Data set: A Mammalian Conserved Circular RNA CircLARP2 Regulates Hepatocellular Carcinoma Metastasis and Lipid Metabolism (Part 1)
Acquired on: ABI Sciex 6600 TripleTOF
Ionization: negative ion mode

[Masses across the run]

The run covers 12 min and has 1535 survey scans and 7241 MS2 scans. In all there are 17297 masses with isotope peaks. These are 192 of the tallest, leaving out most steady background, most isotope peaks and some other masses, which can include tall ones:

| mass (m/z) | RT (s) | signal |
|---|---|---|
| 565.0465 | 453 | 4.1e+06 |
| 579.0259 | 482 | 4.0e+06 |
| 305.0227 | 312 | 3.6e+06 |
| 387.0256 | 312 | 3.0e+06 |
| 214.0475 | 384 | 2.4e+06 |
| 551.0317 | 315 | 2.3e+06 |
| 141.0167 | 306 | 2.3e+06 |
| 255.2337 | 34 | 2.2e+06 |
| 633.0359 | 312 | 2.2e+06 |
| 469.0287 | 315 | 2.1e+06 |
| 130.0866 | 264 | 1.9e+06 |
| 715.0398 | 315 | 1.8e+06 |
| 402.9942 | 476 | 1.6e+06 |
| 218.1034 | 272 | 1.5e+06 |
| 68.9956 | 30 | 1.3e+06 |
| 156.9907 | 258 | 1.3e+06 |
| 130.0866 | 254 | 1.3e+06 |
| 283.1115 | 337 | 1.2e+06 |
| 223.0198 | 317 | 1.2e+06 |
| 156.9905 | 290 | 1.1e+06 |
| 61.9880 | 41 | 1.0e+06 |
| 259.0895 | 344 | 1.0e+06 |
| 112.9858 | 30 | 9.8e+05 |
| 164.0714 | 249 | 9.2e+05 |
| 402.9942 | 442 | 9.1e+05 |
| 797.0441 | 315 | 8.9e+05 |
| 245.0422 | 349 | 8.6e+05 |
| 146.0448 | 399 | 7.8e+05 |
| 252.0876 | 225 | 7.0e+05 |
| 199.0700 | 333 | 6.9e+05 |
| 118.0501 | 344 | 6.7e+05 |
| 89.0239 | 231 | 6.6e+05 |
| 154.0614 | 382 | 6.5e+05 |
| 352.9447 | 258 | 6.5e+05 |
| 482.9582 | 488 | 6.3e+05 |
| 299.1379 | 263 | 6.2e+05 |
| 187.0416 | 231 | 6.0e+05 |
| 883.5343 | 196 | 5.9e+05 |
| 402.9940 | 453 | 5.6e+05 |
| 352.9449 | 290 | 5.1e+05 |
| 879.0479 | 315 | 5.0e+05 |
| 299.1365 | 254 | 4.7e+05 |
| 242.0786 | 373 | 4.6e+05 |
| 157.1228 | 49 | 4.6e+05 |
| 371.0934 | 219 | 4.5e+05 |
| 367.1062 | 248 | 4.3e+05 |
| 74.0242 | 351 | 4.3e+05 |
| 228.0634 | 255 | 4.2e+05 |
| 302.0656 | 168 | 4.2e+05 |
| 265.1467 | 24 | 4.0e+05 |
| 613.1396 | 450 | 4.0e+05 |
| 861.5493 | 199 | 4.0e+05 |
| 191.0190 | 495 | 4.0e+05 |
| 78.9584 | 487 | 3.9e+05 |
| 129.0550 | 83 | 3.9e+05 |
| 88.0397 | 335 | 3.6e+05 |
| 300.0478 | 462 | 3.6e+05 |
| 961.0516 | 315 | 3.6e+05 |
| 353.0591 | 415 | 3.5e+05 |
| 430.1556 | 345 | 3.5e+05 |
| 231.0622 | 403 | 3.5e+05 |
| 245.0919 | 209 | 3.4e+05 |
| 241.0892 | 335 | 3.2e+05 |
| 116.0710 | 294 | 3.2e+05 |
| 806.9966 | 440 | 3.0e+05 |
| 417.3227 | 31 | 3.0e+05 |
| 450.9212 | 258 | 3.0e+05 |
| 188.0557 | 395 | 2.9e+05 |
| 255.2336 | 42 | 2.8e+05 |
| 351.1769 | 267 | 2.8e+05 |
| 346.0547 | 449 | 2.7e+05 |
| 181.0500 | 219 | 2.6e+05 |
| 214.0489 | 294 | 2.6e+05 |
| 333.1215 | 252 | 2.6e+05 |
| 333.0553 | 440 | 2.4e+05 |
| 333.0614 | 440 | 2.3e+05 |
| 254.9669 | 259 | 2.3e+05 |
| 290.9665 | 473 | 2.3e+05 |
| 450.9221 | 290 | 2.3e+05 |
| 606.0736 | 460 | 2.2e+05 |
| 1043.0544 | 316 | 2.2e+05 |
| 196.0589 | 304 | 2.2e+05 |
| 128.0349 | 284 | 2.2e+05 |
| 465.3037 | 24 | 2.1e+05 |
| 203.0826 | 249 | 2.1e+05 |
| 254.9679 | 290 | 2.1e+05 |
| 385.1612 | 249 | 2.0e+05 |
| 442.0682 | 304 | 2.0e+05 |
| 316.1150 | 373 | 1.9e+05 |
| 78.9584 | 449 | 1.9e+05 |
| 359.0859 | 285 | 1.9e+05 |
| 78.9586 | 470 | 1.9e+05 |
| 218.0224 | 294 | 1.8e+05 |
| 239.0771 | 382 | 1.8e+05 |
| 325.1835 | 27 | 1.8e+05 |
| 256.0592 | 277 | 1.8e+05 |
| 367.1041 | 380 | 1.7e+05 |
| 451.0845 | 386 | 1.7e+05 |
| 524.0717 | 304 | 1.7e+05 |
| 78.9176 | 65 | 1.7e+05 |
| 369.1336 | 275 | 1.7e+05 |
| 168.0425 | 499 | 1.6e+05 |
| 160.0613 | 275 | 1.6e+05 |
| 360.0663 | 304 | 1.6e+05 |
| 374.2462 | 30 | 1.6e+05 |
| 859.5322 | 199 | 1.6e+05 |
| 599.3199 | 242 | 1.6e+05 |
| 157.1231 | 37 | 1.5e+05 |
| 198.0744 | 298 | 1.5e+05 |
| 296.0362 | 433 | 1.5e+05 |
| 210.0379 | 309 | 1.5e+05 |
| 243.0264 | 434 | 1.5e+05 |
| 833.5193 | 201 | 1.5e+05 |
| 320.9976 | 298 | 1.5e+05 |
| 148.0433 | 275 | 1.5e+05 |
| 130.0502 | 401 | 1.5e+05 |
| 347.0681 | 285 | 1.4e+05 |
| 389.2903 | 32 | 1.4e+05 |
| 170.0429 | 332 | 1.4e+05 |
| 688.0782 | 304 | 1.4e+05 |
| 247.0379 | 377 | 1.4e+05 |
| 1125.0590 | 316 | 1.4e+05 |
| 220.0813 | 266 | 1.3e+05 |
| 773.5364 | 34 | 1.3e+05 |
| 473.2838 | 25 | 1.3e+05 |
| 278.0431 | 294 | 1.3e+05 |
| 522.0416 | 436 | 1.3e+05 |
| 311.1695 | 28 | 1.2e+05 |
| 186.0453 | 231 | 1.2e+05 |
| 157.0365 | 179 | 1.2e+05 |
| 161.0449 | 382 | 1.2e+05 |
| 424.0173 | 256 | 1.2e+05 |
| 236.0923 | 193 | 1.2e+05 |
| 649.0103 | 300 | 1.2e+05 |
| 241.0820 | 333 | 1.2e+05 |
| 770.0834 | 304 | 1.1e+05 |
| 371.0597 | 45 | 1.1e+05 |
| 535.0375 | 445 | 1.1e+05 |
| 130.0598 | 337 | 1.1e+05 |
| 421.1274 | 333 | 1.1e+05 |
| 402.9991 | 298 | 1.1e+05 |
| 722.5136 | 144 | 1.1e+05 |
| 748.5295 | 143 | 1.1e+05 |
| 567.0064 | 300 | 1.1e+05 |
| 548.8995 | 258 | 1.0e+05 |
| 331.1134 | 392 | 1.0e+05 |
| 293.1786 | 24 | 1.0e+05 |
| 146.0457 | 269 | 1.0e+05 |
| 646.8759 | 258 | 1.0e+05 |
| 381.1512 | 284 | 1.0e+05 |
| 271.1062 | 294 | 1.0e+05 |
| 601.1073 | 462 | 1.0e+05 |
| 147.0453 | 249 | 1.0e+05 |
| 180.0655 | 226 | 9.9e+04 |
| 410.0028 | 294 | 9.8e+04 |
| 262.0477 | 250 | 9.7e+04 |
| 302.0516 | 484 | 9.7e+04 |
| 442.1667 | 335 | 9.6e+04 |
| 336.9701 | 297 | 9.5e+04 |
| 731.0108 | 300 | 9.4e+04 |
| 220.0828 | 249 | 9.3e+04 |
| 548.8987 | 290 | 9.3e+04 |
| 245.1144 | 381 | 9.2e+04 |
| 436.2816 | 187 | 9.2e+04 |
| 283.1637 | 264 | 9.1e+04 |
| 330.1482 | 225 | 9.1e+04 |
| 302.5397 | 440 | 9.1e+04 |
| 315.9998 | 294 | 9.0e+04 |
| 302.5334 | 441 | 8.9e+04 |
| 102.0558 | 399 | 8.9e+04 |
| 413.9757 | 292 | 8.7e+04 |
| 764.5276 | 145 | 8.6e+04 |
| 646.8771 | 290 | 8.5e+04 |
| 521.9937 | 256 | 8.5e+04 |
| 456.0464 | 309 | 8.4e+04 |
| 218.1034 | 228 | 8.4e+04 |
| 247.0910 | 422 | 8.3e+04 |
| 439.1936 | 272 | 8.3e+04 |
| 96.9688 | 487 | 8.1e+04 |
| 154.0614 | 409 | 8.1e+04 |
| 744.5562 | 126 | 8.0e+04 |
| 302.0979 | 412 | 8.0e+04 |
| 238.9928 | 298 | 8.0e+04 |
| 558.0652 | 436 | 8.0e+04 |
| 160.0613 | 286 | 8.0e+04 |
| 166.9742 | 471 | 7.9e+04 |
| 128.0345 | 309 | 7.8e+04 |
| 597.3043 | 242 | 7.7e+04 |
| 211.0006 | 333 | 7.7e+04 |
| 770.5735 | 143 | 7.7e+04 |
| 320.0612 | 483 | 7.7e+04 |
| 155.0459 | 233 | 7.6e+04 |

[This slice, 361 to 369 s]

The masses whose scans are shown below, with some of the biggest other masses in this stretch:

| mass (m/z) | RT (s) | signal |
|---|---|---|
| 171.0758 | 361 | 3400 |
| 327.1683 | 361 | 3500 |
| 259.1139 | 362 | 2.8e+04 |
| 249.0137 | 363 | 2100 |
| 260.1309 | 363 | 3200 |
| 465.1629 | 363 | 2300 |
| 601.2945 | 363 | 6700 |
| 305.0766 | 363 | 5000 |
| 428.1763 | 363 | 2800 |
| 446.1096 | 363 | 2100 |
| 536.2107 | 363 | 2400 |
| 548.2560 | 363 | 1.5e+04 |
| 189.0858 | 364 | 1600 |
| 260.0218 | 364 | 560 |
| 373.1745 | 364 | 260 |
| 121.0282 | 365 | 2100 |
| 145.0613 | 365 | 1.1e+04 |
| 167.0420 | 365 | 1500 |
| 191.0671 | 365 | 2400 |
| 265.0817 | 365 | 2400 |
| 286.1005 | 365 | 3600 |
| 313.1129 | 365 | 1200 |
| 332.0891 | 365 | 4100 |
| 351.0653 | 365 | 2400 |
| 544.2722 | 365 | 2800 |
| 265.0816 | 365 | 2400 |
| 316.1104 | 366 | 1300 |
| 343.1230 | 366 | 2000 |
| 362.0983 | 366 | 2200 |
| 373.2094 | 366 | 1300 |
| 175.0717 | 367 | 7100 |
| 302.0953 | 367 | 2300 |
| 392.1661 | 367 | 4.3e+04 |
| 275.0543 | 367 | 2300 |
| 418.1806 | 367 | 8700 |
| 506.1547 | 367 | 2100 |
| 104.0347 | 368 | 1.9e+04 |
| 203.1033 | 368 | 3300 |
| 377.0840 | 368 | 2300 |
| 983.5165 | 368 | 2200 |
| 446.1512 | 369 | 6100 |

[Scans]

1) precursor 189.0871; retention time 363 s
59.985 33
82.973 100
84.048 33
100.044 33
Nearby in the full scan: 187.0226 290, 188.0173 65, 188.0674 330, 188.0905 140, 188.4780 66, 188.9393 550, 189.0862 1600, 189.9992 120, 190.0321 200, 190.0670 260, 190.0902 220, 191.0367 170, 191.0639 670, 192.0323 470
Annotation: Ion formula probably C7H13N2O4-. A better scan would help confirm this. Much of the strong signal is not assigned to this ion.

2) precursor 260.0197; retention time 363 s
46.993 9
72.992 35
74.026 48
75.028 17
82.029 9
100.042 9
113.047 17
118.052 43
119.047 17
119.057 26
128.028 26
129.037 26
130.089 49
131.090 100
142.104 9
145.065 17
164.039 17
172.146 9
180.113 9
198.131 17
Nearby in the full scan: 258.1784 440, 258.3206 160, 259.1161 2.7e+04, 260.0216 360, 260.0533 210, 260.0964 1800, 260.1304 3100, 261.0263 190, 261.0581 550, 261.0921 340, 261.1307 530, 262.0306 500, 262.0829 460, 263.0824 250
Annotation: Fragments with one fitting formula: 100.042 C4H6NO2-, 74.026 C2H4NO2-, 72.992 C2HO3-. Often a marker: 74.026 (glycinate); isomers are possible. The spectrum may be mixed.

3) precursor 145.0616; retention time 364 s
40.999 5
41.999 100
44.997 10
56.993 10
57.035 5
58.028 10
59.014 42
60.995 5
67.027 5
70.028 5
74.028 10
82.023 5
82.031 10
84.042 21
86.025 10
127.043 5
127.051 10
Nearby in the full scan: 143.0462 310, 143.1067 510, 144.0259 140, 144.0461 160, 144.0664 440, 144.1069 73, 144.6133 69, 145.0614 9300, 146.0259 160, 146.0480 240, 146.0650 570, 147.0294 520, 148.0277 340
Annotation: The ion is C5H9N2O3-. A better scan would help confirm this.
Possible structures for C5H10N2O3 [M-H]- (probability): 0.11 Glycyl-Alanine, CC(NC(=O)CN)C(=O)O; 0.03 2-acetamido-3-hydroxypropanamide, CC(=O)NC(CO)C(N)=O; 0.86 something else
Assigned peaks: m/z 41.999 CNO- loss of C4H9NO2; m/z 44.997 CHO2- loss of C4H8N2O; m/z 57.035 C3H5O- loss of C2H4N2O2; m/z 59.014 C2H3O2- loss of C3H6N2O; m/z 86.025 C3H4NO2- loss of C2H5NO; m/z 127.051 C5H7N2O2- loss of H2O

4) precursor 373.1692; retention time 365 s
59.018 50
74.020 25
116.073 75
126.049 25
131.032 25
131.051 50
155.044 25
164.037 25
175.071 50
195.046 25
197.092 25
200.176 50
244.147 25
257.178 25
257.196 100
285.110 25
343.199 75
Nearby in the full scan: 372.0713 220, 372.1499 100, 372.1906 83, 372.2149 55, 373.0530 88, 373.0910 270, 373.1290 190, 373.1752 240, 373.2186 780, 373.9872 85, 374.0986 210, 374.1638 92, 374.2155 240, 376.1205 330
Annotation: Ion formula probably C15H25N4O7-. This ion alone may not settle the call.
Assigned peaks: m/z 116.073 C5H10NO2-; m/z 131.051 C9H7O-; m/z 195.046 C13H7O2-; m/z 197.092 C9H13N2O3- loss of C6H12N2O4; m/z 200.176 C10H22N3O- loss of C5H3NO6; m/z 257.196 C12H25N4O2- loss of C3O5; m/z 285.110 C12H17N2O6- loss of C3H8N2O

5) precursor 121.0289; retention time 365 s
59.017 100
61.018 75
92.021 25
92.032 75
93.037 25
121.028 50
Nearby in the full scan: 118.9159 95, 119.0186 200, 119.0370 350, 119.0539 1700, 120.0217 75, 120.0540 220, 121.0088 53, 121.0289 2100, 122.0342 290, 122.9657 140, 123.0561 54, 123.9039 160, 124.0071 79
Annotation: Ion formula probably C7H5O2-. Much of the strong signal is not assigned to this ion.

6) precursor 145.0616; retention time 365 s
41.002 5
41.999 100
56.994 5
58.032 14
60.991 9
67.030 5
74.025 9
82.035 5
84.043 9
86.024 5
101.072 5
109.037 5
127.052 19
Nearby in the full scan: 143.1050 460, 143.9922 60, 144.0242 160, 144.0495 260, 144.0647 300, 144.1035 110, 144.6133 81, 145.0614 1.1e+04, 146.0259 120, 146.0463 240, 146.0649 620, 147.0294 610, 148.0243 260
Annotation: [M-H]- of C5H10N2O3, probably Glutamine, NC(=O)CCC(N)C(=O)O.
Possible structures for C5H10N2O3 [M-H]- (probability): 0.78 Glutamine, NC(=O)CCC(N)C(=O)O; 0.22 something else
Assigned peaks: m/z 41.002 C2HO- loss of C3H8N2O2; m/z 41.999 CNO- cyanate; m/z 67.030 C3H3N2- loss of C2H6O3; m/z 74.025 C2H4NO2- glycinate; m/z 86.024 C3H4NO2- loss of C2H5NO; m/z 101.072 C4H9N2O- loss of CO2

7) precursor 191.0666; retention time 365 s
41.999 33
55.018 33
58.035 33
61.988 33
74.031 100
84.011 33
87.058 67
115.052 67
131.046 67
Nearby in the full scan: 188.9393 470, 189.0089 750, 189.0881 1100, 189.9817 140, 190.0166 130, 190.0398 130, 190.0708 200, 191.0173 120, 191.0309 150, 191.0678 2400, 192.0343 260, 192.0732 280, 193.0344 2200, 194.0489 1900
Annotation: Comes out with scan 6, and together they fit one molecule, C5H10N2O3, as [M-H]- there and [M+HCOO]- here. The ion is then C6H11N2O5-.

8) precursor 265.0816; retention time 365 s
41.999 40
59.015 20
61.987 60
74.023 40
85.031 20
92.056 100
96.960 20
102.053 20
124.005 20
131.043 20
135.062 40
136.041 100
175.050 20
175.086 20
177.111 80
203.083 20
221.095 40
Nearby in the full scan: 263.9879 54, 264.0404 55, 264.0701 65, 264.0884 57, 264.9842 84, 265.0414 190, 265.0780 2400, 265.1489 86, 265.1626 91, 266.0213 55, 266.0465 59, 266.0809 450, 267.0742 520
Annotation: Ion formula probably C12H13N2O5-. Much of the strong signal is not assigned to this ion.

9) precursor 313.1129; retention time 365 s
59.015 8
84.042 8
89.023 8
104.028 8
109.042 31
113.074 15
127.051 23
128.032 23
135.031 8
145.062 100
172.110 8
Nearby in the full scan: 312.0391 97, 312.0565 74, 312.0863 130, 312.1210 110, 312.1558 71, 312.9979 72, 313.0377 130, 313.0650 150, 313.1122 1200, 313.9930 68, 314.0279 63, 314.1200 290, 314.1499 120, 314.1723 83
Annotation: Elutes with scan 6, and together they fit one molecule, C5H10N2O3, as [M-H]- there and [2M+Na-2H]- here. Without that clue: Ion formula probably C12H17N4O6-.
Assigned peaks: m/z 59.015 C2H3O2-; m/z 109.042 C5H5N2O-; m/z 127.051 C5H7N2O2- loss of C7H10N2O4; m/z 135.031 C5H3N4O- loss of C7H14O5; m/z 145.062 C5H9N2O3- loss of C7H8N2O3

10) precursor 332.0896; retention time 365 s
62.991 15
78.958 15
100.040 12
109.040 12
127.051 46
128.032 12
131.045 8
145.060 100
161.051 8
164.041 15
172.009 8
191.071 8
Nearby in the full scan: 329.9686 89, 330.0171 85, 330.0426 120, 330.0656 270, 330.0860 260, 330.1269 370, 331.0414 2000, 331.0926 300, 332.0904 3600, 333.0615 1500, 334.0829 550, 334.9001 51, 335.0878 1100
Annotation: Fragments with one fitting formula: 109.040 C5H5N2O-, 100.040 C4H6NO2-.

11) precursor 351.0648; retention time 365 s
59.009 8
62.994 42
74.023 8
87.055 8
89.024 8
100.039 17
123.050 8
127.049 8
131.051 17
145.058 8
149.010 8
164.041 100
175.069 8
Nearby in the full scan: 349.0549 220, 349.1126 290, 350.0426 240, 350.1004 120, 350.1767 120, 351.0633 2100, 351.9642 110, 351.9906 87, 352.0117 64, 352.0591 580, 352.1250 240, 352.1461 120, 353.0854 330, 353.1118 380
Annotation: Fragments with one fitting formula: 89.024 C3H5O3-, 87.055 C3H7N2O-, 74.023 C2H4NO2-.

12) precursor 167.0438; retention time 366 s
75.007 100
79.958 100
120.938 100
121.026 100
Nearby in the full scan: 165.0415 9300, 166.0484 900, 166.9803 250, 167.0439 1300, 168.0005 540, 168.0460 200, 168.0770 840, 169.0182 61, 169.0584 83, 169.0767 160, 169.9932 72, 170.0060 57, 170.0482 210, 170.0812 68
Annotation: Elutes with scan 6, and together they fit one molecule, C5H10N2O3, as [M-H]- there and [M+Na-2H]- here. That would make the ion C5H8N2NaO3-.

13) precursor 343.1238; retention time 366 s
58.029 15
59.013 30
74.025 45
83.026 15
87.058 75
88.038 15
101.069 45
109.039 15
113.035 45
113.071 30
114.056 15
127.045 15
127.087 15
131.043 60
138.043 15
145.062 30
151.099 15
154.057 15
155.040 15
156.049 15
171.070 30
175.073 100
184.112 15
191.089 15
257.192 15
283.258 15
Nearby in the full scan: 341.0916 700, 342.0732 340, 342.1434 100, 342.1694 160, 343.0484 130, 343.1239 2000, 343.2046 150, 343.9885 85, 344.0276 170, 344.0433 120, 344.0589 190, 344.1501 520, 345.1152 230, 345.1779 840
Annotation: Fragments with one fitting formula: 114.056 C5H8NO2-, 113.035 C4H5N2O2-, 83.026 C3H3N2O-, 74.025 C2H4NO2-, 59.013 C2H3O2-, 58.029 C2H4NO-. Often a marker: 74.025 (glycinate); isomers are possible.

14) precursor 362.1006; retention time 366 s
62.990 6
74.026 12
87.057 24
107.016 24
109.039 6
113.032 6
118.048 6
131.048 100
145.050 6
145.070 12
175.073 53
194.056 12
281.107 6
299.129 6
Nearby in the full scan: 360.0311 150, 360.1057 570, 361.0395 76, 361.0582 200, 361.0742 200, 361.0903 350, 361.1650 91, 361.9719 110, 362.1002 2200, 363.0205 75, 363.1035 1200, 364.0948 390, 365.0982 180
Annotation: Fragments with one fitting formula: 87.057 C3H7N2O-, 74.026 C2H4NO2-.

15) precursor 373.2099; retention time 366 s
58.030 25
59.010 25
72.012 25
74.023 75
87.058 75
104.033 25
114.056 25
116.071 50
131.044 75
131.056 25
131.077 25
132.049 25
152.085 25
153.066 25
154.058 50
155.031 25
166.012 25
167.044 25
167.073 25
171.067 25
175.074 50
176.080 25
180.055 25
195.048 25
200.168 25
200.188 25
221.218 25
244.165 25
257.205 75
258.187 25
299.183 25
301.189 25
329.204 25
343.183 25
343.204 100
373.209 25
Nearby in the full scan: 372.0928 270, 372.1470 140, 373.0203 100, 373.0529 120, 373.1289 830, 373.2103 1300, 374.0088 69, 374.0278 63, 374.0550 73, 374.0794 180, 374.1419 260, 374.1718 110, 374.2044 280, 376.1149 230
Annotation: Fragments with one fitting formula: 116.071 C5H10NO2-, 114.056 C5H8NO2-, 74.023 C2H4NO2-, 58.030 C2H4NO-. Often a marker: 74.023 (glycinate); isomers are possible.

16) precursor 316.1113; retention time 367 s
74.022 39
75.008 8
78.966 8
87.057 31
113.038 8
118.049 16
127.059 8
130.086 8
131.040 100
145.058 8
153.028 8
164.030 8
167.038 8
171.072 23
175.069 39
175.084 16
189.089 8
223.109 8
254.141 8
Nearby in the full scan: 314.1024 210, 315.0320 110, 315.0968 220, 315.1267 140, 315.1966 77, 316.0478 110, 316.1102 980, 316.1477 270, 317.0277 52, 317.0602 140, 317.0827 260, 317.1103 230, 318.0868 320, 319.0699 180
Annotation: Fragments with one fitting formula: 87.057 C3H7N2O-, 75.008 C2H3O3-.

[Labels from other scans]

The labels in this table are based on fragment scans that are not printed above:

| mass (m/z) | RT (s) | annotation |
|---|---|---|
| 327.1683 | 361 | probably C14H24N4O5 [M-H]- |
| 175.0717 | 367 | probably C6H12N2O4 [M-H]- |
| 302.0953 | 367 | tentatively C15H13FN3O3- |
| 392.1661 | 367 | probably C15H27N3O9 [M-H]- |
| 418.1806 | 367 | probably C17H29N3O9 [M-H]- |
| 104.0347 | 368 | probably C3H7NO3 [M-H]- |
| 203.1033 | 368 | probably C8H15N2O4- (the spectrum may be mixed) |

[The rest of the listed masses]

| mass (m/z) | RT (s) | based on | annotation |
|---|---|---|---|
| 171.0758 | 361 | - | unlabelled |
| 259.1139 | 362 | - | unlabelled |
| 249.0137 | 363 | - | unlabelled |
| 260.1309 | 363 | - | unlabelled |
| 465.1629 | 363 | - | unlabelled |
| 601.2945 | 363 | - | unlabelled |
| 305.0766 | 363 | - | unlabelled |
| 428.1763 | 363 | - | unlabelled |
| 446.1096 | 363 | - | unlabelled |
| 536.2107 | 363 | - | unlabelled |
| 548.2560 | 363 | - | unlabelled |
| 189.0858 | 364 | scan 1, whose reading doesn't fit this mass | unlabelled |
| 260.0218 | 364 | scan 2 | unlabelled |
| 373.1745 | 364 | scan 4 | tentatively C15H25N4O7- |
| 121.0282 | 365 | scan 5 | tentatively C7H5O2- (the spectrum may be mixed) |
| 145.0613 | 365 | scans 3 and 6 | likely Glutamine, C5H10N2O3 [M-H]- |
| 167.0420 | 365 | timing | probably [M+Na-2H]- of the molecule that gives 145.0613 (likely Glutamine) |
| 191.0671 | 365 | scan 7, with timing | probably [M+HCOO]- of the molecule that gives 145.0613 (likely Glutamine) |
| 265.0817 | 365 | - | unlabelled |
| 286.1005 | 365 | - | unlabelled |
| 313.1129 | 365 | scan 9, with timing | tentatively C12H17N4O6-, though it may just be [2M+Na-2H]- of the molecule that gives 145.0613 (likely Glutamine) |
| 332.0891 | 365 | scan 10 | unlabelled |
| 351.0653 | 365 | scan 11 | unlabelled |
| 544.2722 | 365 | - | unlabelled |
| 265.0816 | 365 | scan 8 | tentatively C12H13N2O5- (the spectrum may be mixed) |
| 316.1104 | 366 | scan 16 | unlabelled |
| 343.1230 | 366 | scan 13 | unlabelled |
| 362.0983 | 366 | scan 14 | unlabelled |
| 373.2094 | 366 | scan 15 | unlabelled |
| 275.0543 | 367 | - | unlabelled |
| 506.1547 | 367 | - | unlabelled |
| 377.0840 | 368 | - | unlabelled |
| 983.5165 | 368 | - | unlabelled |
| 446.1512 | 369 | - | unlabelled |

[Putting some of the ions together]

- At 365 s, 3 masses probably come from one molecule, likely Glutamine (C5H10N2O3): 145.0613 [M-H]-, 191.0671 [M+HCOO]- and 167.0420 [M+Na-2H]-.